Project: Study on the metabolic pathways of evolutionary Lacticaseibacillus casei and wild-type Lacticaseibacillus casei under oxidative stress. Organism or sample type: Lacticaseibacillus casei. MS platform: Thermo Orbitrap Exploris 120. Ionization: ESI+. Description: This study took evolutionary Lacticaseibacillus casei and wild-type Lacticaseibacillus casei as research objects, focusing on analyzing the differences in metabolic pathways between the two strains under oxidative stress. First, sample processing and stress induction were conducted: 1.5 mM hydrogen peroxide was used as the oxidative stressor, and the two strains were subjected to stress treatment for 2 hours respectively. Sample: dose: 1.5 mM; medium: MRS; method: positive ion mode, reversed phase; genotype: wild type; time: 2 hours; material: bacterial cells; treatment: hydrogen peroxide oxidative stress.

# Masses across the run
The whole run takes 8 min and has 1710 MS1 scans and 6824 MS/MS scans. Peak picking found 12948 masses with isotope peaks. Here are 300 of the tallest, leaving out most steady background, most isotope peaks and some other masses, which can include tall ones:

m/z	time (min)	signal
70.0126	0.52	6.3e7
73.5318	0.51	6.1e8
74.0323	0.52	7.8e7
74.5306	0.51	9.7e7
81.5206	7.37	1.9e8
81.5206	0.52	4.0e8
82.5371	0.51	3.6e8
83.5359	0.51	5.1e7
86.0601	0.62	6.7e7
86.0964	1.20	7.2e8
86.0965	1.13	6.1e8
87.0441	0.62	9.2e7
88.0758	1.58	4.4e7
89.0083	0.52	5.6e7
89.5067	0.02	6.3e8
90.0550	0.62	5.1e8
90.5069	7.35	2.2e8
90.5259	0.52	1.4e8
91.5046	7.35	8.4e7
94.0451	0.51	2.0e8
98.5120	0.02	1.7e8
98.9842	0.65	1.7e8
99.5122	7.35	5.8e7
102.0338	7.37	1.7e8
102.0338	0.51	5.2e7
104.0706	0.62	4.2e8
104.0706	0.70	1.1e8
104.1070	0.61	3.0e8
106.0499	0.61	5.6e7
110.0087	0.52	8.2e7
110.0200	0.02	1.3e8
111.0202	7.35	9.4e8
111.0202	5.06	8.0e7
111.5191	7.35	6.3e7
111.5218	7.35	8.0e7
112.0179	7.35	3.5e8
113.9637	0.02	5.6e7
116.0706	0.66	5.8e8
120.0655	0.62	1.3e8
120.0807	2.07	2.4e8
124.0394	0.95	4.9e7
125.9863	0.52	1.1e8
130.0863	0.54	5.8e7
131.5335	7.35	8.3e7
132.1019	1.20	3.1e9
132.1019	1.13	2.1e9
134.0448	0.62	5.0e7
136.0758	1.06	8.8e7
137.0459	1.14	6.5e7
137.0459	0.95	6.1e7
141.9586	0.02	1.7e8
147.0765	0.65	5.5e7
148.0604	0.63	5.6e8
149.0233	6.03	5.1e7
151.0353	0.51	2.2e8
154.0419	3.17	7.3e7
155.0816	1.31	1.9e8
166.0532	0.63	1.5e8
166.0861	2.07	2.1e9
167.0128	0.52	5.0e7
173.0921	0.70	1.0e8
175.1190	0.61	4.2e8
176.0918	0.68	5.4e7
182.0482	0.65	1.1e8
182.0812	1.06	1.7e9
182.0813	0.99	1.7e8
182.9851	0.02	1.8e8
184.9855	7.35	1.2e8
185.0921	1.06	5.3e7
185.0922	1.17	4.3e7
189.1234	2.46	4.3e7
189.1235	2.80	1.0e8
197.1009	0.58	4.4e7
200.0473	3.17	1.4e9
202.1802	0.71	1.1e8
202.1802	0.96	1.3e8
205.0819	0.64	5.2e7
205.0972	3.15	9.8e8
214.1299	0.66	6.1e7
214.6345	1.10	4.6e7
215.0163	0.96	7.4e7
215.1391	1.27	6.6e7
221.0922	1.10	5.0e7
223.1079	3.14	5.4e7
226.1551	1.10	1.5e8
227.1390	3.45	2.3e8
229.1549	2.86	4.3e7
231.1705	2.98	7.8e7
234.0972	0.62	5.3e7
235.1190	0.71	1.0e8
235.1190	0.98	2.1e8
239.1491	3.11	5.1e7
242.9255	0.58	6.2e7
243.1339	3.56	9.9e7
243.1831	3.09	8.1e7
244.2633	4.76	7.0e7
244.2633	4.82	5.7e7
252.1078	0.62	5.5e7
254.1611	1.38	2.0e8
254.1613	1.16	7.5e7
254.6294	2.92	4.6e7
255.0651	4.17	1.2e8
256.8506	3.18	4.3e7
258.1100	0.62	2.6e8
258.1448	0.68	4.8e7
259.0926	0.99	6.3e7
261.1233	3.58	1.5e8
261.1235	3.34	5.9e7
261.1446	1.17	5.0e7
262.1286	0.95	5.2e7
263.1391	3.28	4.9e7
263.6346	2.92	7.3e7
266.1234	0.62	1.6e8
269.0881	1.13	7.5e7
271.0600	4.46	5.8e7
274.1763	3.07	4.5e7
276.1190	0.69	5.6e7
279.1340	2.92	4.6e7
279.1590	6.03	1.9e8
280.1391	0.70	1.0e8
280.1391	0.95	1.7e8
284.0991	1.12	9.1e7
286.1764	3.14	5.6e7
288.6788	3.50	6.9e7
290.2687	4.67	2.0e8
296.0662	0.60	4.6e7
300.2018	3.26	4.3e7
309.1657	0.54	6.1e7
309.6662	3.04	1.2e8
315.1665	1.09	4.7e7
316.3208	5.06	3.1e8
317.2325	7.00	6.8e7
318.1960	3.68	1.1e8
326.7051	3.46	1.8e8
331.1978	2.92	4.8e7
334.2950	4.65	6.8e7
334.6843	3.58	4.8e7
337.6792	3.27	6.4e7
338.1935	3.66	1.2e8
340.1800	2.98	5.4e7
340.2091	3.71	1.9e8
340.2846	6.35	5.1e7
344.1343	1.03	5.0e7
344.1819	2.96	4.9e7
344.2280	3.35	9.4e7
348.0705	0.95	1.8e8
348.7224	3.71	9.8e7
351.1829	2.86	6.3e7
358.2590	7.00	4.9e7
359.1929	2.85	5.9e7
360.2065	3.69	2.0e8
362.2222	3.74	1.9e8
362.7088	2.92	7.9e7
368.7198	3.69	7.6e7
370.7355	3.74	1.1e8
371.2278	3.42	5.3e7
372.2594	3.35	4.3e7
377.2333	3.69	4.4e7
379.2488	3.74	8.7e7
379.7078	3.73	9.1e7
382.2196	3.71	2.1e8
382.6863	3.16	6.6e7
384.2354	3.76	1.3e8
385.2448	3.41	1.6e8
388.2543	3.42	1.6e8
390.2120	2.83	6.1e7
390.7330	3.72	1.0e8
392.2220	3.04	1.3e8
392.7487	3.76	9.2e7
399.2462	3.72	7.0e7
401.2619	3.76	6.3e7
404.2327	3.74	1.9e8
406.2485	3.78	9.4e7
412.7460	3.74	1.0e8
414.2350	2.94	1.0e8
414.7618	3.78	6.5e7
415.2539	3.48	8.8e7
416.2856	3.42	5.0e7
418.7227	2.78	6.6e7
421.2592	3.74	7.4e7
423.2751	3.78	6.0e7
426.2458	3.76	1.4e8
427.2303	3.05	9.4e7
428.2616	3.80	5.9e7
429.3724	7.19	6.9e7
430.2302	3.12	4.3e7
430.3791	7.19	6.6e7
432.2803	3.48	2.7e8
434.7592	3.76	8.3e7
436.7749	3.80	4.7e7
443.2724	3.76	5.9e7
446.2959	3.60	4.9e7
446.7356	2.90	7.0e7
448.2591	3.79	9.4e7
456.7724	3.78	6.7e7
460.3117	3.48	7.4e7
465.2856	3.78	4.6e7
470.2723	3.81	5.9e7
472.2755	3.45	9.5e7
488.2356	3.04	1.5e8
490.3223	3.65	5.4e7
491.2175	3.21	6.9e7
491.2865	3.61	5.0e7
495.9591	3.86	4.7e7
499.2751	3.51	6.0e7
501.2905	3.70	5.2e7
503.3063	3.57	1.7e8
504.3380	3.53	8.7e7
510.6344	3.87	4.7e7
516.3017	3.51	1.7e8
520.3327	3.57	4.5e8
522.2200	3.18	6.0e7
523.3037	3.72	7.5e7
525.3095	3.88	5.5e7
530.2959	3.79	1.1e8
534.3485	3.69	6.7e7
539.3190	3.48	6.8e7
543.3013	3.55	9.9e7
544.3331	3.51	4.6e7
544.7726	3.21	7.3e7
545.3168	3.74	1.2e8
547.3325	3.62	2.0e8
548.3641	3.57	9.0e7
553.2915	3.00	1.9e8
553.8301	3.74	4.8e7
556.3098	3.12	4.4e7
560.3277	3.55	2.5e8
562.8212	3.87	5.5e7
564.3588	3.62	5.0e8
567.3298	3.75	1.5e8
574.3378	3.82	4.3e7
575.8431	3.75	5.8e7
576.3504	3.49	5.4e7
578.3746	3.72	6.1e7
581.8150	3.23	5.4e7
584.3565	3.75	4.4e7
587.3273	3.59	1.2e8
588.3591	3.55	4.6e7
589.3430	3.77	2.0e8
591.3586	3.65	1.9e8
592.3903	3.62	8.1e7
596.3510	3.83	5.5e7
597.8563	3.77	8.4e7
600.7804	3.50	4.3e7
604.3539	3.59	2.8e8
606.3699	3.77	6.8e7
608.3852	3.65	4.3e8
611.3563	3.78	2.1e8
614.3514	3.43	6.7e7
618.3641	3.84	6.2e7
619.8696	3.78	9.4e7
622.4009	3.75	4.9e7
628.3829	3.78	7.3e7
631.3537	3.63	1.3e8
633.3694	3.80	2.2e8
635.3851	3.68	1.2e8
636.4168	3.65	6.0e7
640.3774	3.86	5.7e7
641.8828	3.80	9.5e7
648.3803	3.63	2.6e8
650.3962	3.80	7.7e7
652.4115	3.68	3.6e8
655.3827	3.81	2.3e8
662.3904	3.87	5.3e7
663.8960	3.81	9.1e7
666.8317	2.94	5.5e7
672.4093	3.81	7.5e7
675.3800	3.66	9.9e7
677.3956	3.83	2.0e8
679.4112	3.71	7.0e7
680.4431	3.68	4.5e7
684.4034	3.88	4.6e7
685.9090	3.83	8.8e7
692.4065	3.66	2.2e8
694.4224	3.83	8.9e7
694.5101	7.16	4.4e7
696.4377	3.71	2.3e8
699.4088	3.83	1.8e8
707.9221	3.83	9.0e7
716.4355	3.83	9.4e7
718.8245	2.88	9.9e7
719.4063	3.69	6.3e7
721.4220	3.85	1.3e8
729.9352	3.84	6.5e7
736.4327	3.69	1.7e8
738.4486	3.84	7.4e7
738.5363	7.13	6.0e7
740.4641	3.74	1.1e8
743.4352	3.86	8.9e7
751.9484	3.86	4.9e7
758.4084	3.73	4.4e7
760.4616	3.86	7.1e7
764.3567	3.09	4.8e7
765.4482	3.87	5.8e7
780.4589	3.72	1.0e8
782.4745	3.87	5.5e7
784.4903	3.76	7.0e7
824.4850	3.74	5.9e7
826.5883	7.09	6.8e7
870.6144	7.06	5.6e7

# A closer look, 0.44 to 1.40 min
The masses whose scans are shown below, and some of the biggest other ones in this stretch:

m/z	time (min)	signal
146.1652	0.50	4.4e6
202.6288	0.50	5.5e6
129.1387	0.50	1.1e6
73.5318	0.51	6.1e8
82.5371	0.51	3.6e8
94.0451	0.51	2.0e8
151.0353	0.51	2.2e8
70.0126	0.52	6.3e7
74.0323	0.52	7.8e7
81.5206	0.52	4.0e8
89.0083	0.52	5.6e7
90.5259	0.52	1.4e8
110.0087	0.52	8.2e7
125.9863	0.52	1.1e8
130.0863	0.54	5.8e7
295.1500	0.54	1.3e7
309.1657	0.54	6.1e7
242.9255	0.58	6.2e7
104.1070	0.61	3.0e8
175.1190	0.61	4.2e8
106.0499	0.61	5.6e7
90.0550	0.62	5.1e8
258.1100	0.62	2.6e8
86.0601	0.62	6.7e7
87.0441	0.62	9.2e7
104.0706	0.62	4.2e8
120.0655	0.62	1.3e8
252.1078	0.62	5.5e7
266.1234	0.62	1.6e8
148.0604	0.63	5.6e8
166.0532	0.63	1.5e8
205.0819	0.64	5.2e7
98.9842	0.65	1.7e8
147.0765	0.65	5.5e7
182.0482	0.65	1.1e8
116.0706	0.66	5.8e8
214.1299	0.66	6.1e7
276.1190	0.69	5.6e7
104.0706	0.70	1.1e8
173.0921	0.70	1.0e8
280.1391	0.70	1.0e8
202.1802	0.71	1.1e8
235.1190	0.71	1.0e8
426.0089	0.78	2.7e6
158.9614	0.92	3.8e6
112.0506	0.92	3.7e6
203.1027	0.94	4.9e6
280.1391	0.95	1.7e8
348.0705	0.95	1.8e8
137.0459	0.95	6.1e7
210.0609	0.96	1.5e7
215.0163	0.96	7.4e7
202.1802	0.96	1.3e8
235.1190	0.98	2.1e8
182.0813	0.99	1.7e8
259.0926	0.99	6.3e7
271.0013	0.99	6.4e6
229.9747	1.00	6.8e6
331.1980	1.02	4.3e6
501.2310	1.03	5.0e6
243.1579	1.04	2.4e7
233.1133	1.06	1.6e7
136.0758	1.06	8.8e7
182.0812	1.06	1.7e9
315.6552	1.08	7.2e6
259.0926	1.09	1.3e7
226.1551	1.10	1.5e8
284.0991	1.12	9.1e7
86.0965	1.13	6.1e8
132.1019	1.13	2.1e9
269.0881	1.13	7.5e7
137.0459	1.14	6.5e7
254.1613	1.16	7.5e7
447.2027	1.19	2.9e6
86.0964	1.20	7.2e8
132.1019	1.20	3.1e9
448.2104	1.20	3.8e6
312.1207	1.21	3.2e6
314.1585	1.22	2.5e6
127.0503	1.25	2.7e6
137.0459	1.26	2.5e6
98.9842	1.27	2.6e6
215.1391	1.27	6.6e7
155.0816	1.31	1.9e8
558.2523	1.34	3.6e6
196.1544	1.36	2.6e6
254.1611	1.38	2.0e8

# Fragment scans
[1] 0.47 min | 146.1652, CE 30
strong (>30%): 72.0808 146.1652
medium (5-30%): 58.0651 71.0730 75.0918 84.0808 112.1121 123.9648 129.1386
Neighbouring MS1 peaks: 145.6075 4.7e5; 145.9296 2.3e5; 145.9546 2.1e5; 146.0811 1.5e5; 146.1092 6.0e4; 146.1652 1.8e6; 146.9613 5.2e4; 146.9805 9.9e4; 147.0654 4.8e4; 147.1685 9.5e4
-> spermidine, C7H19N3, [M+H]+, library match (level 2). SMILES C(CCN)NCCCCN Stereochemistry is not determined. Belongs to Organic nitrogen compounds > Organonitrogen compounds.
Peaks:
58.0651 = C3H8N+ (C4H12N2 lost)
72.0808 = C4H10N+ from *CCCCN
75.0918 = C3H11N2+ (C4H9N lost)
129.1386 = C7H17N2+ (NH3 lost)
146.1652 = C7H20N3+ (precursor)

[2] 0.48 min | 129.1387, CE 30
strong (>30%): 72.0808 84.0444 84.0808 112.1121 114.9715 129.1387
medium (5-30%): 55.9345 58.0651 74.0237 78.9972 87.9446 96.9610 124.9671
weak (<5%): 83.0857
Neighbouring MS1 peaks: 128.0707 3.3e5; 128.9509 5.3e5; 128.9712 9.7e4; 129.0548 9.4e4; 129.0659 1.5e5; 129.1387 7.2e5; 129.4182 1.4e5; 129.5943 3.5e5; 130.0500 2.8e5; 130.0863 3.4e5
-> Elutes with scan 1, and the two masses fit one molecule, C7H19N3, as [M+H]+ there and [M+H-NH3]+ here. So this ion is probably C7H17N2+.
Peaks:
58.0651 = C3H8N+ (C4H9N lost)
72.0808 = C4H10N+ (C3H7N lost)
83.0857 = C6H11+ (CH6N2 lost)
84.0808 = C5H10N+ (C2H7N lost)
112.1121 = C7H14N+ (NH3 lost)
129.1387 = C7H17N2+ (precursor)

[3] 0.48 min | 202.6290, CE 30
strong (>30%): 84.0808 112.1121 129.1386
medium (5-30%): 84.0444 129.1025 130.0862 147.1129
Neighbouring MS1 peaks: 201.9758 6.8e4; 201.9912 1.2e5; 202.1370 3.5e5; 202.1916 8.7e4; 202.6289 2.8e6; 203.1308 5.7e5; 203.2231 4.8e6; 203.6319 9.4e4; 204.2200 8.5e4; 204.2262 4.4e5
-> No confident formula. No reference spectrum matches. The spectrum may be mixed.

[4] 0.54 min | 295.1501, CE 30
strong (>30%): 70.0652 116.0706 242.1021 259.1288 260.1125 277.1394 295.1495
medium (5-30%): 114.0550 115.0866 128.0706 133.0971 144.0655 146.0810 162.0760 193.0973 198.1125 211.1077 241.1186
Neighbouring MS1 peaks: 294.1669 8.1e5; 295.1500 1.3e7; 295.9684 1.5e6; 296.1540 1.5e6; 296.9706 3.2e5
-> Likely formula C11H22N2O7 ([M+H]+, ion C11H23N2O7+). (p = 1.00). Likely class: Carboxylic acids and derivatives.
Peaks:
70.0652 = C4H8N+
114.0550 = C5H8NO2+
115.0866 = C5H11N2O+
116.0706 = C5H10NO2+
128.0706 = C6H10NO2+
133.0971 = C5H13N2O2+
144.0655 = C6H10NO3+
146.0810 = C6H12NO3+
162.0760 = C6H12NO4+
193.0973 = C10H13N2O2+
198.1125 = C10H16NO3+
211.1077 = C10H15N2O3+
241.1186 = C11H17N2O4+ (3 H2O lost)
242.1021 = C11H16NO5+ (2 H2O + NH3 lost)
259.1288 = C11H19N2O5+ (2 H2O lost)
260.1125 = C11H18NO6+ (H2O + NH3 lost)
277.1394 = C11H21N2O6+ (H2O lost)
295.1495 = C11H23N2O7+ (precursor)
Candidates for C11H22N2O7 [M+H]+, with the chance of each:
NCCCC(NCC(=O)C(O)C(O)C(O)CO)C(=O)O (15%)
NC(CCCNCC(=O)C(O)C(O)C(O)CO)C(=O)O (in silico) (12%)
NC(CCCNCC1(O)OCC(O)C(O)C1O)C(=O)O (4%)
none of these (69%)

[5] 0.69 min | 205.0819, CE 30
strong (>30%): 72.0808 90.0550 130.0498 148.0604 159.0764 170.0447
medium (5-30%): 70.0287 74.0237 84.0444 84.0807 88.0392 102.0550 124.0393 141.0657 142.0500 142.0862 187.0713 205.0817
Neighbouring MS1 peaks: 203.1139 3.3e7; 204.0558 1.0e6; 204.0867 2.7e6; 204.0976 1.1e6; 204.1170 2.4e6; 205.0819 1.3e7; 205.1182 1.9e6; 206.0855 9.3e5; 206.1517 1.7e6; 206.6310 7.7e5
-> [M+H]+ of C7H12N2O5; probably glycyl-glutamate, NCC(=O)NC(CCC(=O)O)C(=O)O or a near isomer. (p = 0.73). Likely class: Carboxylic acids and derivatives.
Peaks:
70.0287 = C3H4NO+
72.0808 = C4H10N+
74.0237 = C2H4NO2+
84.0444 = C4H6NO+
84.0807 = C5H10N+
88.0392 = C3H6NO2+
90.0550 = C3H8NO2+
102.0550 = C4H8NO2+
124.0393 = C6H6NO2+
130.0498 = C5H8NO3+ (C2H5NO2 lost)
141.0657 = C6H9N2O2+ (CH2O2 + H2O lost)
142.0500 = C6H8NO3+ (CH5NO2 lost)
148.0604 = C5H10NO4+ (C2H3NO lost)
159.0764 = C6H11N2O3+ (CH2O2 lost)
170.0447 = C7H8NO4+ (H2O + NH3 lost)
187.0713 = C7H11N2O4+ (H2O lost)
205.0817 = C7H13N2O5+ (precursor)

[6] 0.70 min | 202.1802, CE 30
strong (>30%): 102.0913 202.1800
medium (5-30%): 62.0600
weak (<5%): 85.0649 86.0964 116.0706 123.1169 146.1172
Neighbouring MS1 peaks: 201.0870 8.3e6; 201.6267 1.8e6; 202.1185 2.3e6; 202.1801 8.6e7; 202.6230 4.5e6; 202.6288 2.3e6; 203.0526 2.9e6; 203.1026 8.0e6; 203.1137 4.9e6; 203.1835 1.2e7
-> [M+H]+ of C11H23NO2, probably 4-Hydroxy-1-(2-hydroxyethyl)-2,2,6,6-tetramethylpiperidine, CC1(C)CC(O)CC(C)(C)N1CCO. (p = 0.78). Likely class: Piperidines.
Peaks:
62.0600 = C2H8NO+
85.0649 = C5H9O+
86.0964 = C5H12N+
102.0913 = C5H12NO+
116.0706 = C5H10NO2+ (C6H14 lost)
123.1169 = C9H15+
146.1172 = C7H16NO2+ (C4H8 lost)
202.1800 = C11H24NO2+ (precursor)
Candidates for C11H23NO2 [M+H]+, with the chance of each:
4-Hydroxy-1-(2-hydroxyethyl)-2,2,6,6-tetramethylpiperidine, CC1(C)CC(O)CC(C)(C)N1CCO (78%)
1-(2-hydroxyethyl)-2,2,5,6-tetramethylpiperidin-4-ol, CC1C(O)CC(C)(C)N(CCO)C1C (4%)
1-(2-hydroxyethyl)-2,2,5,5-tetramethylpiperidin-4-ol, CC1(C)CN(CCO)C(C)(C)CC1O (4%)
none of these (14%)

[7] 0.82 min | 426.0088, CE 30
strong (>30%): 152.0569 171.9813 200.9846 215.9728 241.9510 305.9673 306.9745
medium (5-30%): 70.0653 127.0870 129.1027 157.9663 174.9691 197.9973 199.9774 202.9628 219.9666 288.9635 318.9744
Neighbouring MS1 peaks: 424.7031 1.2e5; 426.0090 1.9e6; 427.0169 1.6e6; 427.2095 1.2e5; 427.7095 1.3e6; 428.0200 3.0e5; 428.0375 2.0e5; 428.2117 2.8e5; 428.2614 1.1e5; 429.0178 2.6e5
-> Likely inorganic or metal-containing ion. (p = 0.80)

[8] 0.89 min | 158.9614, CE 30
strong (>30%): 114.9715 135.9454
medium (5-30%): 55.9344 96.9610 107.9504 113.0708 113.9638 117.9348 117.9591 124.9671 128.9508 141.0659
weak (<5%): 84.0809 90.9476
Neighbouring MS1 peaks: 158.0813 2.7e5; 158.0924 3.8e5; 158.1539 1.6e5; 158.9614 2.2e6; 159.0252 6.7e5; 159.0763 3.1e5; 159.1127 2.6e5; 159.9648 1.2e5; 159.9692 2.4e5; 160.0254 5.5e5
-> Likely salt cluster ion. (p = 0.80)

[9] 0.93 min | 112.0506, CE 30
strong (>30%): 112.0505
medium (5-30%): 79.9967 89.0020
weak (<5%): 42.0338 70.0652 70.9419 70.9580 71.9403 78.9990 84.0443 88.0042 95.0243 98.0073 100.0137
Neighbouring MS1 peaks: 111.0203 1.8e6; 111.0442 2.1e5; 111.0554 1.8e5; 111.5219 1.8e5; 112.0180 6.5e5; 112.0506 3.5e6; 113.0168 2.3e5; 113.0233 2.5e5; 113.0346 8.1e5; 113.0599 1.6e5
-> Best ion formula, uncertain: C4H6N3O+.

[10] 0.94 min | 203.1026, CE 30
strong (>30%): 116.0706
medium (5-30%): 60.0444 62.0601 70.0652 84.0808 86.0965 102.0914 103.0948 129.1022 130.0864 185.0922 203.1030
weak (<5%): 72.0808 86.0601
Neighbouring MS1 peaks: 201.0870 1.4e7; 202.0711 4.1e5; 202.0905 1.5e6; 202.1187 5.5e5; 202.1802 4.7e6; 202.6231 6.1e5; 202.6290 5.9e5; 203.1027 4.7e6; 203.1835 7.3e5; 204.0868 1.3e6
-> [M+H]+ of C8H14N2O4; a weak lead is Ser-Pro, NC(CO)C(=O)N1CCCC1C(=O)O or something close to it. (p = 0.60). Likely class: Carboxylic acids and derivatives.
Peaks:
60.0444 = C2H6NO+
62.0601 = C2H8NO+
70.0652 = C4H8N+
72.0808 = C4H10N+
84.0808 = C5H10N+
86.0601 = C4H8NO+
86.0965 = C5H12N+
102.0914 = C5H12NO+
116.0706 = C5H10NO2+ (C3H5NO2 lost)
129.1022 = C6H13N2O+ (C2H2O3 lost)
130.0864 = C6H12NO2+ (C2H3NO2 lost)
185.0922 = C8H13N2O3+ (H2O lost)
203.1030 = C8H15N2O4+ (precursor)

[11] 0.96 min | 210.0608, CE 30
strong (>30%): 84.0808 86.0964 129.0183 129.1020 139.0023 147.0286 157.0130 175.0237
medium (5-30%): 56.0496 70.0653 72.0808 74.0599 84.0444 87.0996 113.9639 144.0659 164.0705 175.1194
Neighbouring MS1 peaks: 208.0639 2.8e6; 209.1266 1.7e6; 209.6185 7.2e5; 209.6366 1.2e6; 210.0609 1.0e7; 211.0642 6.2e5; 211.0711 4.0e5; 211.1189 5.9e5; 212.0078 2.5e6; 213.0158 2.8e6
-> Ion formula C6H12NO7+; adduct and structure open. A better scan would help confirm this. (p = 0.98).
Peaks:
129.0183 = C5H5O4+
147.0286 = C5H7O5+ (CH5NO2 lost)
157.0130 = C6H5O5+ (2 H2O + NH3 lost)
175.0237 = C6H7O6+ (H2O + NH3 lost)

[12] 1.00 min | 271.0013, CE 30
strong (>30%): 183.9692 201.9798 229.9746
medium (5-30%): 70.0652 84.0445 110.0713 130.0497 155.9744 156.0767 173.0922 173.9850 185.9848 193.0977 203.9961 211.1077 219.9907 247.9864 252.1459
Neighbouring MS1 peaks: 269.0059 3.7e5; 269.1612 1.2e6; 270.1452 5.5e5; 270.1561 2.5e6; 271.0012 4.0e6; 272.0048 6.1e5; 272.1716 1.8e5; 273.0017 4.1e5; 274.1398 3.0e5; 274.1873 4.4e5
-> Likely metal adduct ion. (p = 0.54)

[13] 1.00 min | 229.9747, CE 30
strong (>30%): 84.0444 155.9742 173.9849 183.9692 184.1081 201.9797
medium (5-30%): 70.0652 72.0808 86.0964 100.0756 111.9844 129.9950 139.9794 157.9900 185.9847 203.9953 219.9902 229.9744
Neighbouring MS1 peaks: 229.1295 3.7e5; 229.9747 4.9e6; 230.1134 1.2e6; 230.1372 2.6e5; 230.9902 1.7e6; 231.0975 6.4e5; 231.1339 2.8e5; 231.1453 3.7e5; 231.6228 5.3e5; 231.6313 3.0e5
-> Mass differences fit CO to 201.9797, CO2 to 185.9847, CH2O2 to 183.9692, C2H2O3 to 155.9742. No confident formula. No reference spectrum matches.

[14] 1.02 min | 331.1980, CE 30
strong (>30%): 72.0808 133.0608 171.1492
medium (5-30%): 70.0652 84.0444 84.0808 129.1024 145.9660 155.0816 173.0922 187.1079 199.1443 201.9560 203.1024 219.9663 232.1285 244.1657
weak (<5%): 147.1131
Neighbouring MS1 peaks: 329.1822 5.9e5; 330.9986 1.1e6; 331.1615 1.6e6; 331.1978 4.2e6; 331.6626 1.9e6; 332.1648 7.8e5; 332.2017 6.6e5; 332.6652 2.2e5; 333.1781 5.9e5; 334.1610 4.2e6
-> [M+H]+ of C14H26N4O5; a weak lead is Val-Val-Asn, CC(C)C(N)C(=O)NC(C(=O)NC(CC(N)=O)C(=O)O)C(C)C or something close to it. (p = 0.51) Likely class: Polypeptides. The spectrum may be mixed.
Peaks:
70.0652 = C4H8N+
72.0808 = C4H10N+
84.0444 = C4H6NO+
84.0808 = C5H10N+
129.1024 = C6H13N2O+
133.0608 = C4H9N2O3+
147.1131 = C6H15N2O2+
155.0816 = C7H11N2O2+
171.1492 = C9H19N2O+
173.0922 = C7H13N2O3+
187.1079 = C8H15N2O3+
199.1443 = C10H19N2O2+
203.1024 = C8H15N2O4+
232.1285 = C9H18N3O4+ (C5H9NO lost)
244.1657 = C11H22N3O3+ (C3H5NO2 lost)
Candidates for C14H26N4O5 [M+H]+, with the chance of each:
Val-Val-Asn, CC(C)C(N)C(=O)NC(C(=O)NC(CC(N)=O)C(=O)O)C(C)C (35%)
none of these (65%)

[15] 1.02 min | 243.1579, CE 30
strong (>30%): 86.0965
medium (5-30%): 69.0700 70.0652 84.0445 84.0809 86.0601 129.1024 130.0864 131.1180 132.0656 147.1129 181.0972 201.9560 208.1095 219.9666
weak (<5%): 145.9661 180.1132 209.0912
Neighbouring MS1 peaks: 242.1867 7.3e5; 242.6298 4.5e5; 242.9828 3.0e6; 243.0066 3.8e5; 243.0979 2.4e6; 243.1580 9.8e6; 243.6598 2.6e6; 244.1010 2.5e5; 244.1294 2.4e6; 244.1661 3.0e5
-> Likely multiply charged ion. This ion alone may not settle the call. (p = 0.90)

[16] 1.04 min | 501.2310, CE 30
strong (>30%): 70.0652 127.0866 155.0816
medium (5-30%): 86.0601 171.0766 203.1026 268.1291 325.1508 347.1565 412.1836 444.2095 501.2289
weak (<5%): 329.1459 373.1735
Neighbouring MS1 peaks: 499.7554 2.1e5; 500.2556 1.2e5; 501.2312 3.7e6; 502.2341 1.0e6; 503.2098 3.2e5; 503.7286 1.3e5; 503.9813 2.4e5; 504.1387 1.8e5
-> Fragments with one fitting formula: 171.0766 C7H11N2O3+, 155.0816 C7H11N2O2+, 127.0866 C6H11N2O+, 86.0601 C4H8NO+, 70.0652 C4H8N+. Candidate ion formulas, none certain: C23H34N4NaO7+ 0.09. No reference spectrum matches.

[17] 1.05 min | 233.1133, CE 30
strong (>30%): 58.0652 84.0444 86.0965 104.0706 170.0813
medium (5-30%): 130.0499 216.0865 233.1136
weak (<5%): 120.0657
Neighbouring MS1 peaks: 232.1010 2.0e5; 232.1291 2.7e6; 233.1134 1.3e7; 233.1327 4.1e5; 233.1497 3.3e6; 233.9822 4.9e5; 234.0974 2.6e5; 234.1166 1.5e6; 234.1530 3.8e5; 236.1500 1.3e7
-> [M+H]+ of C9H16N2O5, probably gamma-Glutamyl-2-aminobutyric acid, CCC(NC(=O)CCC(N)C(=O)O)C(=O)O. (p = 0.79). Likely class: Carboxylic acids and derivatives.
Peaks:
58.0652 = C3H8N+
84.0444 = C4H6NO+
86.0965 = C5H12N+
104.0706 = C4H10NO2+
120.0657 = C4H10NO3+
130.0499 = C5H8NO3+
170.0813 = C8H12NO3+ (CH5NO2 lost)
216.0865 = C9H14NO5+ (NH3 lost)
233.1136 = C9H17N2O5+ (precursor)
Candidates for C9H16N2O5 [M+H]+, with the chance of each:
gamma-Glutamyl-2-aminobutyric acid, CCC(NC(=O)CCC(N)C(=O)O)C(=O)O (79%)
none of these (21%)

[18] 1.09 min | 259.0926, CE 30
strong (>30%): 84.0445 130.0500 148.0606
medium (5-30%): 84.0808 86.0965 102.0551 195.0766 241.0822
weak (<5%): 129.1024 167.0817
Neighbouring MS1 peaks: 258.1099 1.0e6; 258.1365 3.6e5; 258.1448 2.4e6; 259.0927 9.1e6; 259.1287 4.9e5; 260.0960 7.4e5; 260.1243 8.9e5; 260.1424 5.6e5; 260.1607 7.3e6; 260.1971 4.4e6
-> [M+H-H2O]+ of C10H16N2O7; a weak lead is Glu-glu, NC(CCC(=O)O)C(=O)NC(CCC(=O)O)C(=O)O or something close to it. (p = 0.54). Likely class: Carboxylic acids and derivatives.
Peaks:
84.0445 = C4H6NO+
84.0808 = C5H10N+
86.0965 = C5H12N+
102.0551 = C4H8NO2+
129.1024 = C6H13N2O+
130.0500 = C5H8NO3+
148.0606 = C5H10NO4+
167.0817 = C8H11N2O2+ (C2H4O4 lost)
195.0766 = C9H11N2O3+ (CH2O2 + H2O lost)
241.0822 = C10H13N2O5+ (H2O lost)

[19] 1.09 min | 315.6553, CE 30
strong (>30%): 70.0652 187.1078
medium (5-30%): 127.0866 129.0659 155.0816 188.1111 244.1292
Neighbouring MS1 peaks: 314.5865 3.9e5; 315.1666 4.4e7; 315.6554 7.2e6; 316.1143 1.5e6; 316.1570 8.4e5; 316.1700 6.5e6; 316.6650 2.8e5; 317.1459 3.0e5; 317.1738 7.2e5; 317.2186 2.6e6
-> Fragments with one fitting formula: 70.0652 C4H8N+. No confident formula. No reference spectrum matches. The spectrum may be mixed.

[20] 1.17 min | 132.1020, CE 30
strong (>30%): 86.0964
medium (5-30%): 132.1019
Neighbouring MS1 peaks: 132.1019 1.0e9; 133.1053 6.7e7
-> Likely formula C6H13NO2 ([M+H]+, ion C6H14NO2+). (p = 0.93). Likely class: Carboxylic acids and derivatives. A better scan would help confirm this.
Peaks:
86.0964 = C5H12N+ (CH2O2 lost)
132.1019 = C6H14NO2+ (precursor)
Candidates for C6H13NO2 [M+H]+, with the chance of each:
Leucine, CC(C)CC(N)C(=O)O (45%)
Isoleucine, CCC(C)C(N)C(=O)O (6%)
none of these (49%)

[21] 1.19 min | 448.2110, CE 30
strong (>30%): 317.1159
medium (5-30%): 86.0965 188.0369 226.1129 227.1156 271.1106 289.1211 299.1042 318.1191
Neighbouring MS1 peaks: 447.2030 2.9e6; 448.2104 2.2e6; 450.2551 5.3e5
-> Fragments with one fitting formula: 86.0965 C5H12N+. Candidate ion formulas, none certain: C19H34N3O7S+ 0.42. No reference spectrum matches.

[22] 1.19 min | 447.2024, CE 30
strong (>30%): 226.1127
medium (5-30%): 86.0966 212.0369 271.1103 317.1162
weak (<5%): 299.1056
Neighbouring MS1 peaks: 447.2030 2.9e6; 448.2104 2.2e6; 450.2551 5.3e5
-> Fragments with one fitting formula: 86.0966 C5H12N+. No confident formula. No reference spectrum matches.

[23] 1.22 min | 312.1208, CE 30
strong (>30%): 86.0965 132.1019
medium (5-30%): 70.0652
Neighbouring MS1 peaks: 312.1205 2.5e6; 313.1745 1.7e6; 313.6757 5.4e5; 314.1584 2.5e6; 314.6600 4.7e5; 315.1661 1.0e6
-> Fragments with one fitting formula: 132.1019 C6H14NO2+, 86.0965 C5H12N+, 70.0652 C4H8N+. Candidate ion formulas, none certain: C16H19NNaO4+ 0.21. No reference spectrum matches.

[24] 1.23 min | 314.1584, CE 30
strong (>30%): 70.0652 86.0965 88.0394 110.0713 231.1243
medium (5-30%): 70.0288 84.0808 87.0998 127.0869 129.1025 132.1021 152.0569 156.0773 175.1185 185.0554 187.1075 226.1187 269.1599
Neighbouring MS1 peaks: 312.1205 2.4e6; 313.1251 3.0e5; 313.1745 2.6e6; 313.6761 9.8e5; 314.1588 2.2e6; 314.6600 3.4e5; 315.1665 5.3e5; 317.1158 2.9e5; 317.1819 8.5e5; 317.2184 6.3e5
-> Fragments with one fitting formula: 132.1021 C6H14NO2+, 129.1025 C6H13N2O+, 127.0869 C6H11N2O+, 110.0713 C5H8N3+, 88.0394 C3H6NO2+, 86.0965 C5H12N+, 84.0808 C5H10N+, 70.0652 C4H8N+, 70.0288 C3H4NO+. No confident formula. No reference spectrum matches.

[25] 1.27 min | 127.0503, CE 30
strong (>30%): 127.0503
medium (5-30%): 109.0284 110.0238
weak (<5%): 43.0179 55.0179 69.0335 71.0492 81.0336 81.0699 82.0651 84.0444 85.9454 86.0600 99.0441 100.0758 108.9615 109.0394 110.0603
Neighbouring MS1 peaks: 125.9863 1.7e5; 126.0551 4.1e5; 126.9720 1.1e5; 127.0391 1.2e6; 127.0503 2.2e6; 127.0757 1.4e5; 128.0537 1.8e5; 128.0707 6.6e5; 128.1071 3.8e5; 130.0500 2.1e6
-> Likely formula C5H6N2O2 ([M+H]+, ion C5H7N2O2+).

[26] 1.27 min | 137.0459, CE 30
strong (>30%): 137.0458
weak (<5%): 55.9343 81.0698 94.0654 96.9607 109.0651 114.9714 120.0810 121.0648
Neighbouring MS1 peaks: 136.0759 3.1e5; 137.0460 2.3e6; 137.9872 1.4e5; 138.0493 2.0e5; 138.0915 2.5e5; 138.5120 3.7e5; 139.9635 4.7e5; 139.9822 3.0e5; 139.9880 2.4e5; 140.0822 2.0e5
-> Best ion formula, uncertain: C5H5N4O+. The call may need more than this one scan.

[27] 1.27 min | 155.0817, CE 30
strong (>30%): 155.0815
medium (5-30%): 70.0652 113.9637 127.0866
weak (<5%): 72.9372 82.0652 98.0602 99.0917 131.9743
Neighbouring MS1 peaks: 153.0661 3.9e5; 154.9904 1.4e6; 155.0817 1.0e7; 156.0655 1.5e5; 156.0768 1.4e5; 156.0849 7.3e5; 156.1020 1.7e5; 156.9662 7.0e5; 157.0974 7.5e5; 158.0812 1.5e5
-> Ion formula C7H11N2O2+; adduct and structure open. (p = 0.99). Likely class: Carboxylic acids and derivatives. Possibly formed in the source.
Peaks:
70.0652 = C4H8N+ (C3H3NO2 lost)
82.0652 = C5H8N+ (C2H3NO2 lost)
98.0602 = C5H8NO+ (C2H3NO lost)
99.0917 = C5H11N2+ (C2O2 lost)
127.0866 = C6H11N2O+ (CO lost)
155.0815 = C7H11N2O2+ (precursor)

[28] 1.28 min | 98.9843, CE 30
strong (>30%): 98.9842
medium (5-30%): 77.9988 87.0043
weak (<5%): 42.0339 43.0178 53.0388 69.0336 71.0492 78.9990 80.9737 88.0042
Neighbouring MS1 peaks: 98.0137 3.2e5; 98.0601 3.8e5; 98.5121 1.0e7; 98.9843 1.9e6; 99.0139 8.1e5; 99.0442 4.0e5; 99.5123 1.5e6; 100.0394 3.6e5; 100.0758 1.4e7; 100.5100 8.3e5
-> No confident formula. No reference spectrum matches. The spectrum may be mixed.

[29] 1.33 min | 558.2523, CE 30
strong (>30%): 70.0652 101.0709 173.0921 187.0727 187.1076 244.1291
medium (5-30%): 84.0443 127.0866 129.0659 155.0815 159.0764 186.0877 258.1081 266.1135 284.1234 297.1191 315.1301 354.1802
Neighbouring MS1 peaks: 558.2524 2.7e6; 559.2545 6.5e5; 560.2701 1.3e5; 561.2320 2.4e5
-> Likely formula C22H35N7O10 ([M+H]+, ion C22H36N7O10+). (p = 0.84). Likely class: Polypeptides.
Peaks:
70.0652 = C4H8N+
84.0443 = C4H6NO+
101.0709 = C4H9N2O+
127.0866 = C6H11N2O+
129.0659 = C5H9N2O2+
155.0815 = C7H11N2O2+
159.0764 = C6H11N2O3+
173.0921 = C7H13N2O3+
186.0877 = C7H12N3O3+
187.0727 = C8H7N6+
187.1076 = C8H15N2O3+
244.1291 = C10H18N3O4+
258.1081 = C10H16N3O5+
266.1135 = C12H16N3O4+
284.1234 = C12H18N3O5+
297.1191 = C12H17N4O5+
315.1301 = C12H19N4O6+
354.1802 = C20H24N3O3+

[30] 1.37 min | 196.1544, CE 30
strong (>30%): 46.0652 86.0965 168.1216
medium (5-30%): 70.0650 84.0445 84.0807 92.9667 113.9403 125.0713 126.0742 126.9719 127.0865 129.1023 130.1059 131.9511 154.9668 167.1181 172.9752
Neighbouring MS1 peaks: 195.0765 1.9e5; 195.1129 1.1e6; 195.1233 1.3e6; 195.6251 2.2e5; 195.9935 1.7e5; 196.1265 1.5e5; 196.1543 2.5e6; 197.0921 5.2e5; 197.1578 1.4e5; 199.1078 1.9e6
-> Fragments with one fitting formula: 46.0652 C2H8N+. No confident formula. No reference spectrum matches.

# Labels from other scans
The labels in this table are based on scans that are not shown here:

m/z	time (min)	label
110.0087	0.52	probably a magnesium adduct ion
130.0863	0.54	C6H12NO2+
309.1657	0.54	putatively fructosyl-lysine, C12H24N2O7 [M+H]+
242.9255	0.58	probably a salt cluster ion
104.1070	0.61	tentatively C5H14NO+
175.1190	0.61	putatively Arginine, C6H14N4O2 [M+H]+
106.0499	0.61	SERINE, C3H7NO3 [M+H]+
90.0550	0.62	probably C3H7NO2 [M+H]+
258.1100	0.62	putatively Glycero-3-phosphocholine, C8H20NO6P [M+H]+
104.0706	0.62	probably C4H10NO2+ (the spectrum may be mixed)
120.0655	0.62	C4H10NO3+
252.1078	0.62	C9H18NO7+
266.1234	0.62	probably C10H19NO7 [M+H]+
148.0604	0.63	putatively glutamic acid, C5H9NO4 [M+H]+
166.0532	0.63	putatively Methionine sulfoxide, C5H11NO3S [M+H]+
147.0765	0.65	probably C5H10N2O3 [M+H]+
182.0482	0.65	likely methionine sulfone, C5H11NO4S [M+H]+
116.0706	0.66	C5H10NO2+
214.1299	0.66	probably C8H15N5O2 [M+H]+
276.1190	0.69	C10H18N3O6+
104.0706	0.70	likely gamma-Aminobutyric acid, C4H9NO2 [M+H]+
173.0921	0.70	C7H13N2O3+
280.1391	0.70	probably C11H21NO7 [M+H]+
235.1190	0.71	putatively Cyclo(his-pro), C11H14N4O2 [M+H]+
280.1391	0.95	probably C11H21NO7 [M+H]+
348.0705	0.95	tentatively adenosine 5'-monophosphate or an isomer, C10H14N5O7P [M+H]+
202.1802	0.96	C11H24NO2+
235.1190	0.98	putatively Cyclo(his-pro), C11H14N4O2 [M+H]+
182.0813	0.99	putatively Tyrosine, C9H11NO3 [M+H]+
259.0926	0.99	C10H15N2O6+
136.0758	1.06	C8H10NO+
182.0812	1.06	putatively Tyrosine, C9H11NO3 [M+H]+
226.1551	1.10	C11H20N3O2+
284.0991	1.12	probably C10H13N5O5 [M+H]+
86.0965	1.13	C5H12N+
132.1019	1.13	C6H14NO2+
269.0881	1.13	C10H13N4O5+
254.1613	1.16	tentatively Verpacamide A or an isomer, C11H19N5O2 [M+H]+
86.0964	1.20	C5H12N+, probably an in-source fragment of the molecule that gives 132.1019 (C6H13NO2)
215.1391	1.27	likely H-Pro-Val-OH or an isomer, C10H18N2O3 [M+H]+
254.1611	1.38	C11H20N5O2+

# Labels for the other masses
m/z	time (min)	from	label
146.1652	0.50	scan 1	putatively spermidine, C7H19N3 [M+H]+
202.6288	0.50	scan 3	unassigned
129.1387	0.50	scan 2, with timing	probably [M+H-NH3]+ of the molecule that gives 146.1652 (putatively spermidine)
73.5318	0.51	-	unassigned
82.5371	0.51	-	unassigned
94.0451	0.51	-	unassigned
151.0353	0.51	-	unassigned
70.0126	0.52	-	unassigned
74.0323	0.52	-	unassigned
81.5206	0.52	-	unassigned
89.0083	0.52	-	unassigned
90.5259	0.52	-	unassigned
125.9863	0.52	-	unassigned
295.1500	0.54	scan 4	probably C11H22N2O7 [M+H]+
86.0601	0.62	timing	probably [M+H-H2O]+ of the molecule that gives 104.0706 (C4H9NO2)
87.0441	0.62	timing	probably [M+H-NH3]+ of the molecule that gives 104.0706 (C4H9NO2)
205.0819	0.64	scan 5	likely glycyl-glutamate or an isomer, C7H12N2O5 [M+H]+
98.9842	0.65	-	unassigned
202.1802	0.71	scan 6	likely 4-Hydroxy-1-(2-hydroxyethyl)-2,2,6,6-tetramethylpiperidine, C11H23NO2 [M+H]+, usually a lab contaminant
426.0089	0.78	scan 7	probably an inorganic or metal-containing ion
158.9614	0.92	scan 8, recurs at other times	probably a salt cluster ion (perhaps background, or a peak's tail)
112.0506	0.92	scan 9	tentatively C4H6N3O+
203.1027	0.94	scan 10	tentatively Ser-Pro or an isomer, C8H14N2O4 [M+H]+
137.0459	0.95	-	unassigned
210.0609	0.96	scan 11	probably C6H12NO7+
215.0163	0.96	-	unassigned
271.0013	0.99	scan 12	probably a metal adduct ion
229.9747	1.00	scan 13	unassigned
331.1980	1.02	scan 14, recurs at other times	tentatively Val-Val-Asn or an isomer, C14H26N4O5 [M+H]+ (the spectrum may be mixed) (perhaps background, or a peak's tail)
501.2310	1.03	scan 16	unassigned
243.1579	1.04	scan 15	probably a multiply charged ion
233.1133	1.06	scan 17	likely gamma-Glutamyl-2-aminobutyric acid, C9H16N2O5 [M+H]+
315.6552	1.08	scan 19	unassigned
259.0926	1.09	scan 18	tentatively Glu-glu or an isomer, C10H16N2O7 [M+H-H2O]+
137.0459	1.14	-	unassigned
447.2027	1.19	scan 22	unassigned
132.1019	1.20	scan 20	probably C6H13NO2 [M+H]+
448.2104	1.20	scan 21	unassigned
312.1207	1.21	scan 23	unassigned
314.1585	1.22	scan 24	unassigned
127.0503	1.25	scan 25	probably C5H6N2O2 [M+H]+
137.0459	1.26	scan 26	tentatively C5H5N4O+
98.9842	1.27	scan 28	unassigned
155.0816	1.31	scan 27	C7H11N2O2+
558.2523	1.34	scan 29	probably C22H35N7O10 [M+H]+
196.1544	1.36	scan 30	unassigned

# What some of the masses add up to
- At 0.50 min, 2 masses probably come from one molecule, putatively spermidine (C7H19N3): 146.1652 [M+H]+ and 129.1387 [M+H-NH3]+.
- At 0.62 min, 3 masses probably come from one molecule, C4H9NO2: 104.0706 [M+H]+, 86.0601 [M+H-H2O]+ and 87.0441 [M+H-NH3]+.
- At 1.20 min, 2 masses probably come from one molecule, C6H13NO2: 132.1019 [M+H]+ and 86.0964 fragment.